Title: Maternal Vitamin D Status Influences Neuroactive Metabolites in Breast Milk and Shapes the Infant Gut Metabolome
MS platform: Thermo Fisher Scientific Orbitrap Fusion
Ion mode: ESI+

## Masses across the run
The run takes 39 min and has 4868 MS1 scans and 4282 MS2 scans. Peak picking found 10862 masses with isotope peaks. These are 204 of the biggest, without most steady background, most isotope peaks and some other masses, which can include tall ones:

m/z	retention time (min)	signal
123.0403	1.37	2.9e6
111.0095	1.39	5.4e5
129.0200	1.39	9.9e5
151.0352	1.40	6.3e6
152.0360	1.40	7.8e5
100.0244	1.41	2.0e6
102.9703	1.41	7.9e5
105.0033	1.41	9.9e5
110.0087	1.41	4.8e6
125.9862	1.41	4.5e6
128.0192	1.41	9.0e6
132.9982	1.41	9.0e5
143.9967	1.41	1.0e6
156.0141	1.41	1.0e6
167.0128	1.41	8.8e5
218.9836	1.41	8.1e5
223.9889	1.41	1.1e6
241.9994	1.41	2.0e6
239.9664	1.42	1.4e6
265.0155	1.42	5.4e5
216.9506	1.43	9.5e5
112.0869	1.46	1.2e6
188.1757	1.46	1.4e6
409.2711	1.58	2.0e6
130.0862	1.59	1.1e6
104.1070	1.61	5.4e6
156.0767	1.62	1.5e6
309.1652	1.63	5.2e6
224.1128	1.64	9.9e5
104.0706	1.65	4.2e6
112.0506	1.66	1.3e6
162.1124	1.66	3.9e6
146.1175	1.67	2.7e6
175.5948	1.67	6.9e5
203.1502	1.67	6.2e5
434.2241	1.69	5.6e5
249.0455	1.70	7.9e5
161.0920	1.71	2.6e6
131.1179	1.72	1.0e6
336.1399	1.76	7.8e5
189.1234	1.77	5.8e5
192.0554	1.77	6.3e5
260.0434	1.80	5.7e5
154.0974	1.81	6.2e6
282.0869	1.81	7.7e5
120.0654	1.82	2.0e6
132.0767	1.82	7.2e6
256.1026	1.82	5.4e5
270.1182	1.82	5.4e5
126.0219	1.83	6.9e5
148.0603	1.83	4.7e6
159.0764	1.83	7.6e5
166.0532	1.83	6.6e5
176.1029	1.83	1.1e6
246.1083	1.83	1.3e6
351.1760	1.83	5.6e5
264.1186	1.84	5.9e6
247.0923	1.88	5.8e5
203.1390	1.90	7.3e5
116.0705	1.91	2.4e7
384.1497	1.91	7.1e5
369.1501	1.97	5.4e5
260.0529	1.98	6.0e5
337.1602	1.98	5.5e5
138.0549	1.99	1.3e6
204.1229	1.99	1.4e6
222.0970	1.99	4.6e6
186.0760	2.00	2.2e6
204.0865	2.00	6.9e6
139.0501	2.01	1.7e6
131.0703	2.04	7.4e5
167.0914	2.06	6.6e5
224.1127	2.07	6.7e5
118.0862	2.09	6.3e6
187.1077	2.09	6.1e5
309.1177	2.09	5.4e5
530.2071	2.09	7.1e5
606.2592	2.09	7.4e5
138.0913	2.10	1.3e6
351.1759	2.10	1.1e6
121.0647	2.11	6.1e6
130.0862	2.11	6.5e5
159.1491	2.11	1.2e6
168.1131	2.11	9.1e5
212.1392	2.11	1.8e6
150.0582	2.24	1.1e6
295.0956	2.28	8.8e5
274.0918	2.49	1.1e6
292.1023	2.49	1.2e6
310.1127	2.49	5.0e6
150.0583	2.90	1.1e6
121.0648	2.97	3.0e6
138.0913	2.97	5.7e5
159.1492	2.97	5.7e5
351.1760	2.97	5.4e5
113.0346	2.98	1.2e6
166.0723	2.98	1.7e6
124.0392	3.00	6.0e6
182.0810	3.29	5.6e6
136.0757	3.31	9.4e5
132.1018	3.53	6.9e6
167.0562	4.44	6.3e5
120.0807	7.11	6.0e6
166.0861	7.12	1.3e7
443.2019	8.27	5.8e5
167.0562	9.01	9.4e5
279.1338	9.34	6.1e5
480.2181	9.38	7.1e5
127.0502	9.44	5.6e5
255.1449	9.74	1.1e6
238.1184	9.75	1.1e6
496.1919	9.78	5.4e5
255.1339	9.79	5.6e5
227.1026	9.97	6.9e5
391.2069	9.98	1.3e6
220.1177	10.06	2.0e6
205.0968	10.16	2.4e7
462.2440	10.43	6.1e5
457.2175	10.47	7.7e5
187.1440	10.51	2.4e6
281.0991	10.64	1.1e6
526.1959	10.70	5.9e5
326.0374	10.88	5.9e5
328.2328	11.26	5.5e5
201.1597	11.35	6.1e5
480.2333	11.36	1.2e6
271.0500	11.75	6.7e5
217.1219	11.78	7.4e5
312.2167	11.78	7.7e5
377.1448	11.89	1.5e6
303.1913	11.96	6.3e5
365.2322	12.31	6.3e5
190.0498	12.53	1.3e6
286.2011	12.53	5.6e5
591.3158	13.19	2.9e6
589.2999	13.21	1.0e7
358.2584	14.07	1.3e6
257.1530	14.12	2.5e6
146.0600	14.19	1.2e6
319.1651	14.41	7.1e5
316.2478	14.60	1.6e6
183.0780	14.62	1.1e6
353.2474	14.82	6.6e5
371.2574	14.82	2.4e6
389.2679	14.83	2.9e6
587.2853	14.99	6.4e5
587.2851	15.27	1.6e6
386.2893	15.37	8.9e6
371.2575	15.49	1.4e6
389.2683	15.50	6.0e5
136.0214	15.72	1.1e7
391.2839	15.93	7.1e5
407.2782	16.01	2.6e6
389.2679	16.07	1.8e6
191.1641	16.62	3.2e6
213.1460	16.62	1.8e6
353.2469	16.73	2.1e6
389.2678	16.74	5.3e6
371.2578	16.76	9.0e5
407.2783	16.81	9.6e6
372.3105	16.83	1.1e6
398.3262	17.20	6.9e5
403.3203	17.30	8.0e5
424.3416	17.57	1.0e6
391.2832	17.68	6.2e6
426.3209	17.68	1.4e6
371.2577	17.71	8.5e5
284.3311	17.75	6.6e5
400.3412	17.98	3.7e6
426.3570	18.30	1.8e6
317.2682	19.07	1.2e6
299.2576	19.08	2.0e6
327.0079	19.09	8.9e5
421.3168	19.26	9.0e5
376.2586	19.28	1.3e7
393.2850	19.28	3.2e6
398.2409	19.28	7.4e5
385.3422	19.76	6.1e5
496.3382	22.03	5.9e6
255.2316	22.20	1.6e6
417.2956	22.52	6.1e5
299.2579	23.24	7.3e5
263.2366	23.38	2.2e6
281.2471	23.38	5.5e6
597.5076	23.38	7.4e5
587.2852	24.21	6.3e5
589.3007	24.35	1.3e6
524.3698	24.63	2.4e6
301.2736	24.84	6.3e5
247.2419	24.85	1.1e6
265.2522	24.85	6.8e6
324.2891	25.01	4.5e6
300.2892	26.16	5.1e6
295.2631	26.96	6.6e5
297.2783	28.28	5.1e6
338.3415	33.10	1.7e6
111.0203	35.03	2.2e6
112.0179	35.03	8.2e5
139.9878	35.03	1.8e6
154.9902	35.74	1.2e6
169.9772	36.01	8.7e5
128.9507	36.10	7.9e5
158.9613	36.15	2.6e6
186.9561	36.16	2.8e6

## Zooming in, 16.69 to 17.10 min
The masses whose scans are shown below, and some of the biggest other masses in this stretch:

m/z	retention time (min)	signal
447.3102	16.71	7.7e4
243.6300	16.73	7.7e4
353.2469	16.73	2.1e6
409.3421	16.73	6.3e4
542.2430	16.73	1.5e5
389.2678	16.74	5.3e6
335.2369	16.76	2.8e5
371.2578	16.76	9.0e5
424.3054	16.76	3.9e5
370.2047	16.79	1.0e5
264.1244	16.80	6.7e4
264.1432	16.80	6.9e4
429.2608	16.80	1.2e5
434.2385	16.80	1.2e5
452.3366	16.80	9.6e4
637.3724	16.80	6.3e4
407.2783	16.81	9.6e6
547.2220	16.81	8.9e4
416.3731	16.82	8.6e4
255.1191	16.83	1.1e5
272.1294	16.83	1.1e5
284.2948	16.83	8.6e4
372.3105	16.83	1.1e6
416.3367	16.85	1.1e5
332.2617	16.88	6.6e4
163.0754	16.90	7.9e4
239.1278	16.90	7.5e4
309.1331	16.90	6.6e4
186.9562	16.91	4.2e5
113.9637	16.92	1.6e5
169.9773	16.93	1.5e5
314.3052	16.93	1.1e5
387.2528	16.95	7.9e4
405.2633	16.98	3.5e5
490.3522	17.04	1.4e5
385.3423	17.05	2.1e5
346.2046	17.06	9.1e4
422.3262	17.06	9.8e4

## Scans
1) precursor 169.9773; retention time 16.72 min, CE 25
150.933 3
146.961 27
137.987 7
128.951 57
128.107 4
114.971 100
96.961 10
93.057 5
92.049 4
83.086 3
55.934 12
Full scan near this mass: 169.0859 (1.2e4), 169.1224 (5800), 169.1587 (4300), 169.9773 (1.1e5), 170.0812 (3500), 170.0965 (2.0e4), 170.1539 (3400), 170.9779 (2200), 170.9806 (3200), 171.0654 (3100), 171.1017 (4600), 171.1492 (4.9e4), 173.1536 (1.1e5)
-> Likely inorganic or metal-containing ion.

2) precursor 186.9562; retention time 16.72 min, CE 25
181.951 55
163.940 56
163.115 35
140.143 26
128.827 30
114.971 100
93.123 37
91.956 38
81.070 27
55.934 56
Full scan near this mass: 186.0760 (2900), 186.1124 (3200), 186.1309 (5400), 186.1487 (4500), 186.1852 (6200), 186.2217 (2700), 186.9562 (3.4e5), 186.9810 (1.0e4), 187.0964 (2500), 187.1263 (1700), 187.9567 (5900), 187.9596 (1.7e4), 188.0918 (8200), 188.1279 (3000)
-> Likely inorganic or metal-containing ion.

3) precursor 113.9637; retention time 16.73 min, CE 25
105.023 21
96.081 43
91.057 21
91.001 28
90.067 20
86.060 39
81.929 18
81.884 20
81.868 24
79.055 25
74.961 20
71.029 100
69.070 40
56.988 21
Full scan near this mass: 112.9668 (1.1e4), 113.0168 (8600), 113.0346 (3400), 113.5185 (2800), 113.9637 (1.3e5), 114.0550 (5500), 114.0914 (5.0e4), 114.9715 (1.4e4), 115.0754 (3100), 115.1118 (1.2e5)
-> No confident match or formula.

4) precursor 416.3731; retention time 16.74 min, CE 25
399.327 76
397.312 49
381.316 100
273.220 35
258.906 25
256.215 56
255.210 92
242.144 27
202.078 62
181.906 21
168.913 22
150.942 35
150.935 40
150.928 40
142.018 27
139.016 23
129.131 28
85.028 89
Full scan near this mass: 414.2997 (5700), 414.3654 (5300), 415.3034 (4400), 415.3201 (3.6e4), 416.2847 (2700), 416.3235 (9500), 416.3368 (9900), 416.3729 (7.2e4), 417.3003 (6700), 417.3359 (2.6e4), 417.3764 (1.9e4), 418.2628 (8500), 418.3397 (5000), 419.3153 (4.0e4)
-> Ion formula probably C24H50NO4+. This scan alone may not settle the call. Much of the strong signal is not assigned to this ion.

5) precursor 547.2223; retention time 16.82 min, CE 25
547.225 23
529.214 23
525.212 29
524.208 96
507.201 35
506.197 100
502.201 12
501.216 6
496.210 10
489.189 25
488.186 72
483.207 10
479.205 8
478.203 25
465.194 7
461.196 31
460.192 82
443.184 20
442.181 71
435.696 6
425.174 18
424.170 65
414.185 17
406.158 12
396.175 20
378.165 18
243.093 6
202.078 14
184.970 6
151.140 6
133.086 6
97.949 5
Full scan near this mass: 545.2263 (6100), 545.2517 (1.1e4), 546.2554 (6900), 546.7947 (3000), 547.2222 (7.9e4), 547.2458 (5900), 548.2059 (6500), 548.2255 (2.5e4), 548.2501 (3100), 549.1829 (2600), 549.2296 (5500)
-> Precursor loses CH3NO to 502.201. Fragments with one fitting formula: 133.086 C6H13O3+.

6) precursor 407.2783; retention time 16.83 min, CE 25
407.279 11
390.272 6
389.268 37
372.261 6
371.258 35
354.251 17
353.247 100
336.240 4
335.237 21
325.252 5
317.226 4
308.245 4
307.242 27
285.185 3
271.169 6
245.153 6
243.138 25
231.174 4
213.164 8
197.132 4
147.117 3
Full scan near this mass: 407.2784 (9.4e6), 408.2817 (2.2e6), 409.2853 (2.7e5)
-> Level 3: C24H38O5 | [M+H]+ | 3-alpha-7-beta-12-keto or isomer | C1(=O)CC2C(C(O)CC3CC(O)CCC32C)C2CCC(C(C)CCC(=O)O)C12C. Class: Steroids and steroid derivatives.
Assigned peaks:
  m/z 407.279 C24H39O5+ (precursor)
  m/z 389.268 C24H37O4+ (H2O lost)
  m/z 371.258 C24H35O3+ (2 H2O lost)
  m/z 353.247 C24H33O2+ (3 H2O lost)
  m/z 335.237 C24H31O+
  m/z 325.252 C23H33O+
  m/z 317.226 C24H29+
  m/z 307.242 C23H31+
  m/z 245.153 C16H21O2+
  m/z 231.174 C16H23O+
  m/z 213.164 C16H21+
  m/z 197.132 C15H17+
  m/z 147.117 C11H15+

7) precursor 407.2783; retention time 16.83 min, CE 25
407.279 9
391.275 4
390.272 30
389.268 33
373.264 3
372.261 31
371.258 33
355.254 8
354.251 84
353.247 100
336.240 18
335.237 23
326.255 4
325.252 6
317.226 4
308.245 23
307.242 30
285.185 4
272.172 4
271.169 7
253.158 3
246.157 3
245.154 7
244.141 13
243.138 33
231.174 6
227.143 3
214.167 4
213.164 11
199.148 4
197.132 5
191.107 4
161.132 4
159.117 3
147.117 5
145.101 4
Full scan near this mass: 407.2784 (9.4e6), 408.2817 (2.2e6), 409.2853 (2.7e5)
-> [M+H]+ of C24H38O5; probably 3-alpha-7-beta-12-keto, CC(CCC(=O)O)C1CCC2C3C(O)CC4CC(O)CCC4(C)C3CC(=O)C12C or a near isomer. Much of the strong signal is not assigned to this ion.

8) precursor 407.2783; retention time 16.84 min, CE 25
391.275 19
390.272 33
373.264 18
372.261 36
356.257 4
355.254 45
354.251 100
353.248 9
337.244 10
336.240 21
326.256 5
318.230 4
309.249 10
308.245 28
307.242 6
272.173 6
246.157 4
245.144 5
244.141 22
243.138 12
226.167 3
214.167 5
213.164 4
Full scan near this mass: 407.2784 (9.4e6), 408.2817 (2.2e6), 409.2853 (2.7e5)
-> Composition C24H39O5+; not identified further. This scan alone may not settle the call. Much of the strong signal is not assigned to this ion.

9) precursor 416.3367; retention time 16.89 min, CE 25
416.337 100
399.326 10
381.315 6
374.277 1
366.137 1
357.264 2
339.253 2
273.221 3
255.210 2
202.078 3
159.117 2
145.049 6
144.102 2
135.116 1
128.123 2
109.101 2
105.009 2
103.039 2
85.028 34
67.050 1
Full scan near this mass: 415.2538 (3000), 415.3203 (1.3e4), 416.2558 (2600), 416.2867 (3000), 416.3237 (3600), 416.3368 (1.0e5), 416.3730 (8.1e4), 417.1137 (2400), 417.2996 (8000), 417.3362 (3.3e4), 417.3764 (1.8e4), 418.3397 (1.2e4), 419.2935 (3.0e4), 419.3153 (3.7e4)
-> CAR 16:0;O, C23H45NO5, [M+H]+; acylcarnitine by its class-specific fragments.
Assigned peaks:
  m/z 416.337 C23H46NO5+ (precursor)
  m/z 357.264 C20H37O5+ (C3H9N lost)
  m/z 339.253 C20H35O4+
  m/z 159.117 C12H15+
  m/z 145.049 C6H9O4+
  m/z 144.102 C7H14NO2+
  m/z 135.116 C10H15+
  m/z 109.101 C8H13+
  m/z 103.039 C4H7O3+
  m/z 85.028 C4H5O2+

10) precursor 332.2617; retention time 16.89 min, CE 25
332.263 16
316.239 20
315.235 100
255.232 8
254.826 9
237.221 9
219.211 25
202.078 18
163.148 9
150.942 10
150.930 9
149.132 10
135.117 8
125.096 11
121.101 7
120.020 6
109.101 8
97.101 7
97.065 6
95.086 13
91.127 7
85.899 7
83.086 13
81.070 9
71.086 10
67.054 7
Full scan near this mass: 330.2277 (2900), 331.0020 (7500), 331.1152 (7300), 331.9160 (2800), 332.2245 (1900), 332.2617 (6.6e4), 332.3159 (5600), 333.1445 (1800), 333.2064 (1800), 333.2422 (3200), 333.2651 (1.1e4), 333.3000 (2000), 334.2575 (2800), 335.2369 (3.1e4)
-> Ion formula probably C18H38NO2S+.
Assigned peaks:
  m/z 332.263 C18H38NO2S+ (precursor)
  m/z 315.235 C18H35O2S+ (NH3 lost)
  m/z 255.232 C16H31O2+ (C2H7NS lost)
  m/z 237.221 C16H29O+
  m/z 219.211 C16H27+
  m/z 163.148 C12H19+
  m/z 149.132 C11H17+
  m/z 135.117 C10H15+
  m/z 125.096 C8H13O+
  m/z 121.101 C9H13+
  m/z 109.101 C8H13+
  m/z 97.101 C7H13+
  m/z 97.065 C6H9O+
  m/z 95.086 C7H11+
  m/z 83.086 C6H11+
  m/z 81.070 C6H9+
  m/z 71.086 C5H11+
  m/z 67.054 C5H7+

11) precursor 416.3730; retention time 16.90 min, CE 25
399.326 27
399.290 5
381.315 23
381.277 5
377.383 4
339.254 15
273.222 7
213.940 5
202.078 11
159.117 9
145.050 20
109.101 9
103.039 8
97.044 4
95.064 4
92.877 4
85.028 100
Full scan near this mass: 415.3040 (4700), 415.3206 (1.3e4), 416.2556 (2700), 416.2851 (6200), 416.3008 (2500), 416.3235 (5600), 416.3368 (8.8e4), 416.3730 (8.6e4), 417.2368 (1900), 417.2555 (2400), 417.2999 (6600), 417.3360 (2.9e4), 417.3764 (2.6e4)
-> Ion formula probably C24H50NO4+. This scan alone may not settle the call. The spectrum may be mixed.
Chance of each structure for C24H46O4 [M+NH4]+:
  Dilauroyl peroxide, CCCCCCCCCCCC(=O)OOC(=O)CCCCCCCCCCC, p=0.20
  not listed, p=0.80
Assigned peaks:
  m/z 159.117 C12H15+
  m/z 145.050 C6H9O4+
  m/z 109.101 C8H13+
  m/z 103.039 C4H7O3+
  m/z 85.028 C4H5O2+

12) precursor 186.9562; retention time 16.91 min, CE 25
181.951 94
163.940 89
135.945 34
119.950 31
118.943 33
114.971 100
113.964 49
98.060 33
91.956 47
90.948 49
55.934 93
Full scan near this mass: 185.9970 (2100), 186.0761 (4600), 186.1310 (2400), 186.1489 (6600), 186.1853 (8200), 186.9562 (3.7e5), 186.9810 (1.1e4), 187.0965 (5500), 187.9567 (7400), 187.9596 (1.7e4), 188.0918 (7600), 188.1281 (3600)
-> Likely inorganic or metal-containing ion.

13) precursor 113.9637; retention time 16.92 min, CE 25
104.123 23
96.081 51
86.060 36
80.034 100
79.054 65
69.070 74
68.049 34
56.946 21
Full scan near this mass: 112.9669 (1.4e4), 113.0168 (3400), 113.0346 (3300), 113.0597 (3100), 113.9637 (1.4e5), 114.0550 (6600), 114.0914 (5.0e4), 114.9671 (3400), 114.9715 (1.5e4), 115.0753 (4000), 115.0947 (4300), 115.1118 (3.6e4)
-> Not annotated.

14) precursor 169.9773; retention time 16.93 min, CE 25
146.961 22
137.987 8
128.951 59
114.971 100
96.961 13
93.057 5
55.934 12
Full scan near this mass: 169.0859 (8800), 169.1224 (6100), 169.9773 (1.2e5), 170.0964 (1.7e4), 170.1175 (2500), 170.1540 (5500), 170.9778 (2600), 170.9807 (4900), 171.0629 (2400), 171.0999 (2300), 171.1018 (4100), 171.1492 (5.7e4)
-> Likely inorganic or metal-containing ion.

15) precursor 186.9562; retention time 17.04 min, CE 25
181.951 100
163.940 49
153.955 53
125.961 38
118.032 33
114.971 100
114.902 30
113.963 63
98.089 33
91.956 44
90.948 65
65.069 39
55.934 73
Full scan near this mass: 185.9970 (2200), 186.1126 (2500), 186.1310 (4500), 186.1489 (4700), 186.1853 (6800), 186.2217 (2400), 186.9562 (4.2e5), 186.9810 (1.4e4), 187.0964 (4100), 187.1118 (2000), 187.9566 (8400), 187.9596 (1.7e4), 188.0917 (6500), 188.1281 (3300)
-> Likely inorganic or metal-containing ion.

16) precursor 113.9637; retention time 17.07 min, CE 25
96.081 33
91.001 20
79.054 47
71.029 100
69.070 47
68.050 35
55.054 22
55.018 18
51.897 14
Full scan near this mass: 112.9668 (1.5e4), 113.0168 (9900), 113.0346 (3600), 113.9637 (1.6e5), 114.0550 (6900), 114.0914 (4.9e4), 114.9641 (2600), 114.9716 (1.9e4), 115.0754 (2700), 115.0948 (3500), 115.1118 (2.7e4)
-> No confident match or formula.

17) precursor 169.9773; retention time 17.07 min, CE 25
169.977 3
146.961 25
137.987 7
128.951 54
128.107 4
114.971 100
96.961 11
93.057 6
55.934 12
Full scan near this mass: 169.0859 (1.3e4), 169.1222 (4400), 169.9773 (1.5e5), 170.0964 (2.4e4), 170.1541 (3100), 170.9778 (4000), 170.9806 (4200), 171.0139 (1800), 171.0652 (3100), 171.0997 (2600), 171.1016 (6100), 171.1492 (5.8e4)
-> Likely inorganic or metal-containing ion.

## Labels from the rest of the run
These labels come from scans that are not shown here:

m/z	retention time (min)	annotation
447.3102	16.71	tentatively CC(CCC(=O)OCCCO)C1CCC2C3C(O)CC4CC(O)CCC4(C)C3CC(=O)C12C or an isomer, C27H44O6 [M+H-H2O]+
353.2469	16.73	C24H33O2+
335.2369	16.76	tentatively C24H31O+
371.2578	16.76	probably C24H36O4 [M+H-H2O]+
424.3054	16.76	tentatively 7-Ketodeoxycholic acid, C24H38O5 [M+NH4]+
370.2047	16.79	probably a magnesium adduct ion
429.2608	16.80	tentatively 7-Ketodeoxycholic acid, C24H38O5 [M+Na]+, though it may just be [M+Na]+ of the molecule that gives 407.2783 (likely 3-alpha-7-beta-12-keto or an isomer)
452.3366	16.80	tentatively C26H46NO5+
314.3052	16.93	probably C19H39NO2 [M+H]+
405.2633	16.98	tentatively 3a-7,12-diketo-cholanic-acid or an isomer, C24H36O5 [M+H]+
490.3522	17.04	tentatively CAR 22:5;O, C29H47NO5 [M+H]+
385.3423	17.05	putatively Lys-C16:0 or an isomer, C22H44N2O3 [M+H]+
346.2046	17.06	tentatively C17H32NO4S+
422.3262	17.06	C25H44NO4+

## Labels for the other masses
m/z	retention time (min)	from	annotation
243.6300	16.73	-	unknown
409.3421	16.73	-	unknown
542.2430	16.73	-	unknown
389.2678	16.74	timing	probably [M+H-H2O]+ of the molecule that gives 424.3054 (tentatively 7-Ketodeoxycholic acid)
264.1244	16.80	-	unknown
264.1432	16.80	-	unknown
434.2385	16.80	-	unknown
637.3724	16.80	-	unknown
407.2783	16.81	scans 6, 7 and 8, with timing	likely 3-alpha-7-beta-12-keto or an isomer, C24H38O5 [M+H]+ (the spectrum may be mixed), though it may just be [M+H]+ of the molecule that gives 424.3054 (tentatively 7-Ketodeoxycholic acid)
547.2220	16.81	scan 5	unknown
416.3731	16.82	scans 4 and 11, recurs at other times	tentatively C24H50NO4+ (the spectrum may be mixed) (perhaps background, or a peak's tail)
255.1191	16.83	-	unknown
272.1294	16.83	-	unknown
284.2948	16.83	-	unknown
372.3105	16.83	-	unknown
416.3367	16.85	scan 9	CAR 16:0;O, C23H45NO5 [M+H]+
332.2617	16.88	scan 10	tentatively C18H38NO2S+
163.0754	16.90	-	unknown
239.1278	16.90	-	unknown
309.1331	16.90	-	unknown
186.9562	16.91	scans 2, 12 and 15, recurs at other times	probably an inorganic or metal-containing ion (perhaps background, or a peak's tail)
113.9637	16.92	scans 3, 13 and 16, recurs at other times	unknown (perhaps background, or a peak's tail)
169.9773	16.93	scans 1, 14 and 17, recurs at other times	probably an inorganic or metal-containing ion (perhaps background, or a peak's tail)
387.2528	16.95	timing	probably [M+H-H2O]+ of the molecule that gives 405.2633 (tentatively 3a-7,12-diketo-cholanic-acid or an isomer)

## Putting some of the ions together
- At 16.76 min, 2 masses probably come from one molecule, tentatively 7-Ketodeoxycholic acid (C24H38O5): 424.3054 [M+NH4]+ and 389.2678 [M+H-H2O]+.
- At 16.98 min, 2 masses probably come from one molecule, tentatively 3a-7,12-diketo-cholanic-acid or an isomer (C24H36O5): 405.2633 [M+H]+ and 387.2528 [M+H-H2O]+.